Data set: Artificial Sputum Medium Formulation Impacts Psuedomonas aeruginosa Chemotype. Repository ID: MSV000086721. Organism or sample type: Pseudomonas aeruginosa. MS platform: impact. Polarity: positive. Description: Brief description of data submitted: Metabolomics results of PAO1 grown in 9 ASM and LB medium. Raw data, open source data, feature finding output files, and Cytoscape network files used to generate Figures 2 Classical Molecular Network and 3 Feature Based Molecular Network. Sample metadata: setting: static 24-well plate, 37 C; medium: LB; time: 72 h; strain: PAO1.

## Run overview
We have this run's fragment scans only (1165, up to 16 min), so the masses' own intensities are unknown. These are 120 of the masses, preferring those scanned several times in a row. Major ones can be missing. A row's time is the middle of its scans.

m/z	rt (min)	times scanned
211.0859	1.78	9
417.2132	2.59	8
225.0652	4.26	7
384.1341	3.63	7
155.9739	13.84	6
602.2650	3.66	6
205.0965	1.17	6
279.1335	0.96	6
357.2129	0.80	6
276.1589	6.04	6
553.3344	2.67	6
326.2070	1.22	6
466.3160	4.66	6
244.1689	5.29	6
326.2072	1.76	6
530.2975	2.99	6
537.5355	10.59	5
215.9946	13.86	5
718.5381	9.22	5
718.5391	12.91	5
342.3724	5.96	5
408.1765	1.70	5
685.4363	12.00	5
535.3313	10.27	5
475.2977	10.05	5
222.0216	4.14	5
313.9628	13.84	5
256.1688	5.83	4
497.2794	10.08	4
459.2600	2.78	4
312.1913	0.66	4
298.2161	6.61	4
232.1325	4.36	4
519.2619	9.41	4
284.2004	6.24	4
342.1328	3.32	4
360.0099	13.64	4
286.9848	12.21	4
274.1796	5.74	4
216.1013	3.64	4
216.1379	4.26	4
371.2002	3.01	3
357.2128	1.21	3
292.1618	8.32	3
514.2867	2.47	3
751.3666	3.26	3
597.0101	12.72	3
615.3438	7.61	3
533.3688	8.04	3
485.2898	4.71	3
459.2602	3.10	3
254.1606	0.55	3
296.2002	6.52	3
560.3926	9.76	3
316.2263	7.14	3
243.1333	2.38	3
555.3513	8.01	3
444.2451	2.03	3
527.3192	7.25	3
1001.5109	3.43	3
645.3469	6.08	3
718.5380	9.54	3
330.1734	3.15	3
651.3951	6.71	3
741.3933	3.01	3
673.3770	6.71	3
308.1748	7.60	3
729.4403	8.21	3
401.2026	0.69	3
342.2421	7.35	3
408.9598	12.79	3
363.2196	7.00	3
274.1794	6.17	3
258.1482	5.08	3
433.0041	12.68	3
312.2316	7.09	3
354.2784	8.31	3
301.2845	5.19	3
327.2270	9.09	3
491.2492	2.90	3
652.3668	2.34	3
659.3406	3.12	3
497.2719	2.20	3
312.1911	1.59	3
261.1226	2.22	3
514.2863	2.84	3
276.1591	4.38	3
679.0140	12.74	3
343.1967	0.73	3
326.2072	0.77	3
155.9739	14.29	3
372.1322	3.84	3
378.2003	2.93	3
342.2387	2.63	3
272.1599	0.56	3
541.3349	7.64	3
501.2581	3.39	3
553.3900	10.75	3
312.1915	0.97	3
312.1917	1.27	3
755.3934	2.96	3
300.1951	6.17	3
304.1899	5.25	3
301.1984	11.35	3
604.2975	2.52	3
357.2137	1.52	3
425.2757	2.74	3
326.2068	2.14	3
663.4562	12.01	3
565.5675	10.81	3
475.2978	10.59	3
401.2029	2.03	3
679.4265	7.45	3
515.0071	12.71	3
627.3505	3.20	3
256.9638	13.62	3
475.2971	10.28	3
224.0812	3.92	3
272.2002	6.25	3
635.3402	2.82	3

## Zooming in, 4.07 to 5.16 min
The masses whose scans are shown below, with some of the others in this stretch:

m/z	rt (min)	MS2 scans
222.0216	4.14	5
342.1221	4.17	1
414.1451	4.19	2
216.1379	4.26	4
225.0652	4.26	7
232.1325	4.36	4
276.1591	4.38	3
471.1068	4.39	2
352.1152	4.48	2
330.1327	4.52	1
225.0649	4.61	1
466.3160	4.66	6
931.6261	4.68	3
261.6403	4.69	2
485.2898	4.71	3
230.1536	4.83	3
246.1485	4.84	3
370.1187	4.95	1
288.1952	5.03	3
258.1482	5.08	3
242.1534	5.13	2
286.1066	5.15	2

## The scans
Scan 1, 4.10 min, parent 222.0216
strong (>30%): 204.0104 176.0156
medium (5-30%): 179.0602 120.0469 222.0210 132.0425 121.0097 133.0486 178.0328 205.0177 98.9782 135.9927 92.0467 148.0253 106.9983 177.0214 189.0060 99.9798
Ion C10H8NO3S+, likely [M+H]+ of C10H7NO3S; structure open. A better scan would help confirm this.
Fragment ions:
- 121.0097 = C7H5S+ (loss of C3H3NO3)
- 176.0156 = C9H6NOS+ (loss of CH2O2)
- 204.0104 = C10H6NO2S+ (loss of H2O)
- 222.0210 = C10H8NO3S+ precursor

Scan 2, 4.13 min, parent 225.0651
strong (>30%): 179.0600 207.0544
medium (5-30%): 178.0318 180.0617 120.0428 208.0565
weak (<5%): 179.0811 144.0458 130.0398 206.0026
[M+H]+ of C13H8N2O2, probably phenazine-1-carboxylic acid, O=C(O)c1cccc2nc3ccccc3nc12. A better scan would help confirm this.
Fragment ions:
- 179.0600 = C12H7N2+ (loss of CH2O2)
- 207.0544 = C13H7N2O+ (loss of H2O)
Structure candidates for C13H8N2O2 [M+H]+, most likely first:
- phenazine-1-carboxylic acid, O=C(O)c1cccc2nc3ccccc3nc12, p=0.87
- none of these, p=0.13

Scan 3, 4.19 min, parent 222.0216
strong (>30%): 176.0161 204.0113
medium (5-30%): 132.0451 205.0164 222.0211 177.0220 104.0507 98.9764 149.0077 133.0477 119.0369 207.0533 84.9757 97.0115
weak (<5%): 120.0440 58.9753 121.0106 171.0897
Ion C10H8NO3S+, likely [M+H]+ of C10H7NO3S; structure open. A better scan would help confirm this.
Fragment ions:
- 98.9764 = C3HNOS+•
- 120.0440 = C7H6NO+ (loss of C3H2O2S)
- 121.0106 = C7H5S+ (loss of C3H3NO3)
- 176.0161 = C9H6NOS+ (loss of CH2O2)
- 204.0113 = C10H6NO2S+ (loss of H2O)
- 222.0211 = C10H8NO3S+ precursor

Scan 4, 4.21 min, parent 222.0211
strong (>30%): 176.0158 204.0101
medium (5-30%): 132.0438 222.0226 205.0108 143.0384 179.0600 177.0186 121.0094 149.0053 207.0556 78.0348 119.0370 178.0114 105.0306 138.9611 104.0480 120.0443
Ion C10H8NO3S+, likely [M+H]+ of C10H7NO3S; structure open. A better scan would help confirm this.
Fragment ions:
- 120.0443 = C7H6NO+ (loss of C3H2O2S)
- 121.0094 = C7H5S+ (loss of C3H3NO3)
- 132.0438 = C8H6NO+ (loss of C2H2O2S)
- 149.0053 = C8H5OS+ (loss of C2H3NO2)
- 176.0158 = C9H6NOS+ (loss of CH2O2)
- 204.0101 = C10H6NO2S+ (loss of H2O)
- 222.0226 = C10H8NO3S+ precursor
Structure candidates for C10H7NO3S [M+H]+, most likely first:
- Aeruginoic acid, O=C(O)c1csc(-c2ccccc2O)n1, p=0.14
- none of these, p=0.86

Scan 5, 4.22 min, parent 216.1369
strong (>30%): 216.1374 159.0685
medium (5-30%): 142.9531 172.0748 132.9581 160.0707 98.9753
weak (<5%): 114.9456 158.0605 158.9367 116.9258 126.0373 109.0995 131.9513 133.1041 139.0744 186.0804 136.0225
Ion formula C14H18NO+; adduct and structure open. A better scan would help confirm this.

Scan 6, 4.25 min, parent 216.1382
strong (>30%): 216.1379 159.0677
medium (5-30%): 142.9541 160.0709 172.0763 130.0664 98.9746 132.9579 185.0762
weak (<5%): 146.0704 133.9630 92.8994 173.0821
Ion C14H18NO+, likely [M+H]+ of C14H17NO; structure open. A better scan would help confirm this.
Fragment ions:
- 159.0677 = C10H9NO+•
- 216.1379 = C14H18NO+ precursor
Structure candidates for C14H17NO [M+H]+, most likely first:
- Pseudane V, CCCCCc1cc(=O)c2ccccc2[nH]1, p=0.40
- 2-isopentylquinoline-4-one, CC(C)CCc1cc(=O)c2ccccc2[nH]1, p=0.07
- none of these, p=0.53

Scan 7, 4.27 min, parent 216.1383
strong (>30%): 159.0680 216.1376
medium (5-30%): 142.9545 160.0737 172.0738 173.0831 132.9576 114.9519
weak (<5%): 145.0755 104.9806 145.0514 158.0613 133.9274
[M+H]+ of C14H17NO; best candidate, uncertain: Pseudane V, CCCCCc1cc(=O)c2ccccc2[nH]1. A better scan would help confirm this.
Fragment ions:
- 159.0680 = C10H9NO+•
- 173.0831 = C11H11NO+•
- 216.1376 = C14H18NO+ precursor
Structure candidates for C14H17NO [M+H]+, most likely first:
- Pseudane V, CCCCCc1cc(=O)c2ccccc2[nH]1, p=0.55
- 2-isopentylquinoline-4-one, CC(C)CCc1cc(=O)c2ccccc2[nH]1, p=0.07
- none of these, p=0.38

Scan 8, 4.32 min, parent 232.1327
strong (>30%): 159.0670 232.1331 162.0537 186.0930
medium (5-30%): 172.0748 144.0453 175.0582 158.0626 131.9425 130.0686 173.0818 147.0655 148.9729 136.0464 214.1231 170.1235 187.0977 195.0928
Ion C14H18NO2+, likely [M+H]+ of C14H17NO2; structure open. Class: Quinolines and derivatives. A better scan would help confirm this.
Fragment ions:
- 159.0670 = C10H9NO+•
- 162.0537 = C9H8NO2+ (loss of C5H10)
- 172.0748 = C11H10NO+ (loss of C3H8O)
- 214.1231 = C14H16NO+ (loss of H2O)
- 232.1331 = C14H18NO2+ precursor
Structure candidates for C14H17NO2 [M+H]+, most likely first:
- 1-hydroxy-2-pentylquinolin-4-one, CCCCCc1cc(=O)c2ccccc2n1O, p=0.45
- none of these, p=0.55

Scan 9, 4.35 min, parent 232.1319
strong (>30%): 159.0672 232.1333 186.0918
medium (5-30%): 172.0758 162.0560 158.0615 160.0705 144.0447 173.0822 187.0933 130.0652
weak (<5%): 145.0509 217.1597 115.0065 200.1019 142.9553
[M+H]+ of C14H17NO2; best candidate, uncertain: 1-hydroxy-2-pentylquinolin-4-one, CCCCCc1cc(=O)c2ccccc2n1O.
Fragment ions:
- 130.0652 = C9H8N+ (loss of C5H10O2)
- 144.0447 = C9H6NO+ (loss of C5H12O)
- 159.0672 = C10H9NO+•
- 172.0758 = C11H10NO+ (loss of C3H8O)
- 186.0918 = C12H12NO+ (loss of C2H6O)
- 232.1333 = C14H18NO2+ precursor
Structure candidates for C14H17NO2 [M+H]+, most likely first:
- 1-hydroxy-2-pentylquinolin-4-one, CCCCCc1cc(=O)c2ccccc2n1O, p=0.58
- none of these, p=0.42

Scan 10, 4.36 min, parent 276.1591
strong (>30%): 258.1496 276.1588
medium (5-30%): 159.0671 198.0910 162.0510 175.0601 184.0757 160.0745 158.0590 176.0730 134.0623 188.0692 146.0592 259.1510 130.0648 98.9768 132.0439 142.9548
Ion C16H22NO3+, likely [M+H]+ of C16H21NO3; structure open.
Fragment ions:
- 130.0648 = C9H8N+ (loss of C7H14O3)
- 132.0439 = C8H6NO+ (loss of C8H16O2)
- 146.0592 = C9H8NO+ (loss of C7H14O2)
- 158.0590 = C10H8NO+ (loss of C6H14O2)
- 159.0671 = C10H9NO+•
- 160.0745 = C10H10NO+ (loss of C6H12O2)
- 188.0692 = C11H10NO2+ (loss of C5H12O)
- 198.0910 = C13H12NO+
- 258.1496 = C16H20NO2+ (loss of H2O)
- 276.1588 = C16H22NO3+ precursor

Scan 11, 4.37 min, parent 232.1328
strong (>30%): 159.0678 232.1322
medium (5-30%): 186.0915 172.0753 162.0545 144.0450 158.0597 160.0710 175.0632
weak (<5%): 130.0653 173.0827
[M+H]+ of C14H17NO2; best candidate, uncertain: 1-hydroxy-2-pentylquinolin-4-one, CCCCCc1cc(=O)c2ccccc2n1O. Class: Quinolines and derivatives.
Fragment ions:
- 130.0653 = C9H8N+ (loss of C5H10O2)
- 144.0450 = C9H6NO+ (loss of C5H12O)
- 158.0597 = C10H8NO+ (loss of C4H10O)
- 159.0678 = C10H9NO+•
- 162.0545 = C9H8NO2+ (loss of C5H10)
- 172.0753 = C11H10NO+ (loss of C3H8O)
- 175.0632 = C10H9NO2+•
- 186.0915 = C12H12NO+ (loss of C2H6O)
- 232.1322 = C14H18NO2+ precursor
Structure candidates for C14H17NO2 [M+H]+, most likely first:
- 1-hydroxy-2-pentylquinolin-4-one, CCCCCc1cc(=O)c2ccccc2n1O, p=0.59
- none of these, p=0.41

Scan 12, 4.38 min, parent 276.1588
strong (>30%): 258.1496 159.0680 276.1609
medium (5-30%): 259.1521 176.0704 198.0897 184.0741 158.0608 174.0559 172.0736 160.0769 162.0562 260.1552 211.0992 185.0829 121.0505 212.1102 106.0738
Ion formula C16H22NO3+; adduct and structure open. A better scan would help confirm this.
Fragment ions:
- 159.0680 = C10H9NO+•
- 176.0704 = C10H10NO2+ (loss of C6H12O)
- 258.1496 = C16H20NO2+ (loss of H2O)
- 276.1609 = C16H22NO3+ precursor

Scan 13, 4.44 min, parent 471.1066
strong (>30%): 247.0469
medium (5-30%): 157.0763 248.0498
Tentative composition C26H16N4NaO4+.
Fragment ions:
- 157.0763 = C10H9N2+

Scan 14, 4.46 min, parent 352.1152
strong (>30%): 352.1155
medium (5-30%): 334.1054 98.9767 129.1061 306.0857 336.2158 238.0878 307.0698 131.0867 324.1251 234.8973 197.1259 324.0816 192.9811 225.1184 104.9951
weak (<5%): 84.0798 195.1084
Ion formula C18H19NNaO5+; adduct and structure open. A better scan would help confirm this.

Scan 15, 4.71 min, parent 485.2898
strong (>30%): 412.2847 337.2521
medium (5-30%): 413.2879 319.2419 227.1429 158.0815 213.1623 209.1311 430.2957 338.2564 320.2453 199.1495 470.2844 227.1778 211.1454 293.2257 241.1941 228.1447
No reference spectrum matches. No formula scored well. Fragments with one fitting formula: 158.0815 C7H12NO3+.

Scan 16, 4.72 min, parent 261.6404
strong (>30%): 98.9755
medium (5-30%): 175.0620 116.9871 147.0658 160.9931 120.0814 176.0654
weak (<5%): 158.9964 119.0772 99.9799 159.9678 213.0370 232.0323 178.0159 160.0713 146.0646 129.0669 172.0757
Reads as inorganic or metal-containing ion.

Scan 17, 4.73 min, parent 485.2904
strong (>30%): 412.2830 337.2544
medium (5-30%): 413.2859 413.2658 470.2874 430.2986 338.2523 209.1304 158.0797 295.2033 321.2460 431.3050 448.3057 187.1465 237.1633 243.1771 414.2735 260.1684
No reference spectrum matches. No formula scored well.

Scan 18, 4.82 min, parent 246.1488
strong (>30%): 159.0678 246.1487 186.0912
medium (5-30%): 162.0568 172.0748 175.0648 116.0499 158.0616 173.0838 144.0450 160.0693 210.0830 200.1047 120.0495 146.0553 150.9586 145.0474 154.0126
Ion C15H20NO2+, likely [M+H]+ of C15H19NO2; structure open. A better scan would help confirm this.
Fragment ions:
- 116.0499 = C8H6N+ (loss of C7H14O2)
- 144.0450 = C9H6NO+ (loss of C6H14O)
- 159.0678 = C10H9NO+•
- 172.0748 = C11H10NO+ (loss of C4H10O)
- 173.0838 = C11H11NO+•
- 186.0912 = C12H12NO+ (loss of C3H8O)
- 246.1487 = C15H20NO2+ precursor
Structure candidates for C15H19NO2 [M+H]+, most likely first:
- 2-hexyl-1-hydroxyquinolin-4-one, CCCCCCc1cc(=O)c2ccccc2n1O, p=0.38
- none of these, p=0.62

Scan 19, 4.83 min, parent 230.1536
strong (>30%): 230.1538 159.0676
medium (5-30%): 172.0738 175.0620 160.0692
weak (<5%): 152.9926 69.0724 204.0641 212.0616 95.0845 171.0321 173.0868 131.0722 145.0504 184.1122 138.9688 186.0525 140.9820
Ion C15H20NO+, likely [M+H]+ of C15H19NO; structure open. A better scan would help confirm this.
Fragment ions:
- 95.0845 = C7H11+ (loss of C8H9NO)
- 159.0676 = C10H9NO+•
- 184.1122 = C13H14N+ (loss of C2H6O)
- 230.1538 = C15H20NO+ precursor
Structure candidates for C15H19NO [M+H]+, most likely first:
- 2-hexyl-1H-quinolin-4-one, CCCCCCc1cc(=O)c2ccccc2[nH]1 (in silico), p=0.12
- none of these, p=0.88

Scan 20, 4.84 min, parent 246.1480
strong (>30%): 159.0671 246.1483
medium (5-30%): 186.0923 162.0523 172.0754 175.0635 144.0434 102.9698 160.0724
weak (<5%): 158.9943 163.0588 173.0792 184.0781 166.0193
Ion C15H20NO2+, likely [M+H]+ of C15H19NO2; structure open. A better scan would help confirm this.
Fragment ions:
- 144.0434 = C9H6NO+ (loss of C6H14O)
- 159.0671 = C10H9NO+•
- 172.0754 = C11H10NO+ (loss of C4H10O)
- 246.1483 = C15H20NO2+ precursor
Structure candidates for C15H19NO2 [M+H]+, most likely first:
- 2-hexyl-1-hydroxyquinolin-4-one, CCCCCCc1cc(=O)c2ccccc2n1O, p=0.42
- none of these, p=0.58

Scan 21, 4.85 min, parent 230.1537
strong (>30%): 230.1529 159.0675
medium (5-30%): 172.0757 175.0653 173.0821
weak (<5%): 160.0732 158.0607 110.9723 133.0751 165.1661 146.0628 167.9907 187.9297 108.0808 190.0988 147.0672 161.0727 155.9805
Ion C15H20NO+, likely [M+H]+ of C15H19NO; structure open. A better scan would help confirm this.
Fragment ions:
- 108.0808 = C7H10N+ (loss of C8H10O)
- 159.0675 = C10H9NO+•
- 172.0757 = C11H10NO+ (loss of C4H10)
- 173.0821 = C11H11NO+•
- 230.1529 = C15H20NO+ precursor
Structure candidates for C15H19NO [M+H]+, most likely first:
- 2-hexyl-1H-quinolin-4-one, CCCCCCc1cc(=O)c2ccccc2[nH]1 (in silico), p=0.12
- none of these, p=0.88

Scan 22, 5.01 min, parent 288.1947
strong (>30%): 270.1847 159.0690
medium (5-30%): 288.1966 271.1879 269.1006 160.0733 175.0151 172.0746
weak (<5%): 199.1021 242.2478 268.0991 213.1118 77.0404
Tentative composition C18H26NO2+. A better scan would help confirm this.
Fragment ions:
- 172.0746 = C11H10NO+ (loss of C7H16O)
- 270.1847 = C18H24NO+ (loss of H2O)
- 288.1966 = C18H26NO2+ precursor

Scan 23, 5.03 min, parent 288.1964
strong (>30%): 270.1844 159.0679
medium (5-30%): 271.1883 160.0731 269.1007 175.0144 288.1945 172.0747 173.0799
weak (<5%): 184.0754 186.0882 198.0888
Tentative composition C18H26NO2+. A better scan would help confirm this.
Fragment ions:
- 159.0679 = C10H9NO+•
- 172.0747 = C11H10NO+ (loss of C7H16O)
- 270.1844 = C18H24NO+ (loss of H2O)
- 288.1945 = C18H26NO2+ precursor

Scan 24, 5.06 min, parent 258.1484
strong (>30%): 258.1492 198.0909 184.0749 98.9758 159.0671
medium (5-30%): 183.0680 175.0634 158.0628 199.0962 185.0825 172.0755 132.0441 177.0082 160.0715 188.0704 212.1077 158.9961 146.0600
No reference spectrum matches. No formula scored well. Losses from the precursor: C2H6O to 212.1077.

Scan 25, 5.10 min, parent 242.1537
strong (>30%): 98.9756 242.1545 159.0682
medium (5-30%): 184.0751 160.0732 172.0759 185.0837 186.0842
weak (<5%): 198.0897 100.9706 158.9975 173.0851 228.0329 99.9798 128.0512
Ion formula C16H20NO+; adduct and structure open.

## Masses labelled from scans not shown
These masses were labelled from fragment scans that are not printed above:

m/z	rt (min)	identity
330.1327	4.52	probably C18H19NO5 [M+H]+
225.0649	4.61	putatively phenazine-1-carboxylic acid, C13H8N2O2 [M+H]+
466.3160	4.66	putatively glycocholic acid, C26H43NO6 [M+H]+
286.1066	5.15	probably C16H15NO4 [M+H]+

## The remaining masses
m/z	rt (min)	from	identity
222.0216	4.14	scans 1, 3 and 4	probably C10H7NO3S [M+H]+
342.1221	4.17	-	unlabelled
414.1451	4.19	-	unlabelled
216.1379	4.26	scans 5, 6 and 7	tentatively Pseudane V, C14H17NO [M+H]+
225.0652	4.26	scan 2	likely phenazine-1-carboxylic acid, C13H8N2O2 [M+H]+
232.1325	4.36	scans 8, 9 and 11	tentatively 1-hydroxy-2-pentylquinolin-4-one, C14H17NO2 [M+H]+
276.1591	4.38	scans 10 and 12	probably C16H21NO3 [M+H]+
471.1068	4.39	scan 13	tentatively C26H16N4NaO4+
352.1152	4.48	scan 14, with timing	probably [M+Na]+ of the molecule that gives 330.1327 (C18H19NO5)
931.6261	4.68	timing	probably [2M+H]+ of the molecule that gives 466.3160 (putatively glycocholic acid)
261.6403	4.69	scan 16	probably an inorganic or metal-containing ion
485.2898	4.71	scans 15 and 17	unlabelled
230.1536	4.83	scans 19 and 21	probably C15H19NO [M+H]+
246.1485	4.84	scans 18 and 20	probably C15H19NO2 [M+H]+
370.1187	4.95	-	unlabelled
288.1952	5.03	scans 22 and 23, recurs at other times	tentatively C18H26NO2+ (perhaps background, or a peak's tail)
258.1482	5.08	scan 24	unlabelled
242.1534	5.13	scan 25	probably C16H20NO+

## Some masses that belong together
- At 4.52 min, 2 masses probably come from one molecule, C18H19NO5: 330.1327 [M+H]+ and 352.1152 [M+Na]+.
- At 4.66 min, 2 masses probably come from one molecule, putatively glycocholic acid (C26H43NO6): 466.3160 [M+H]+ and 931.6261 [2M+H]+.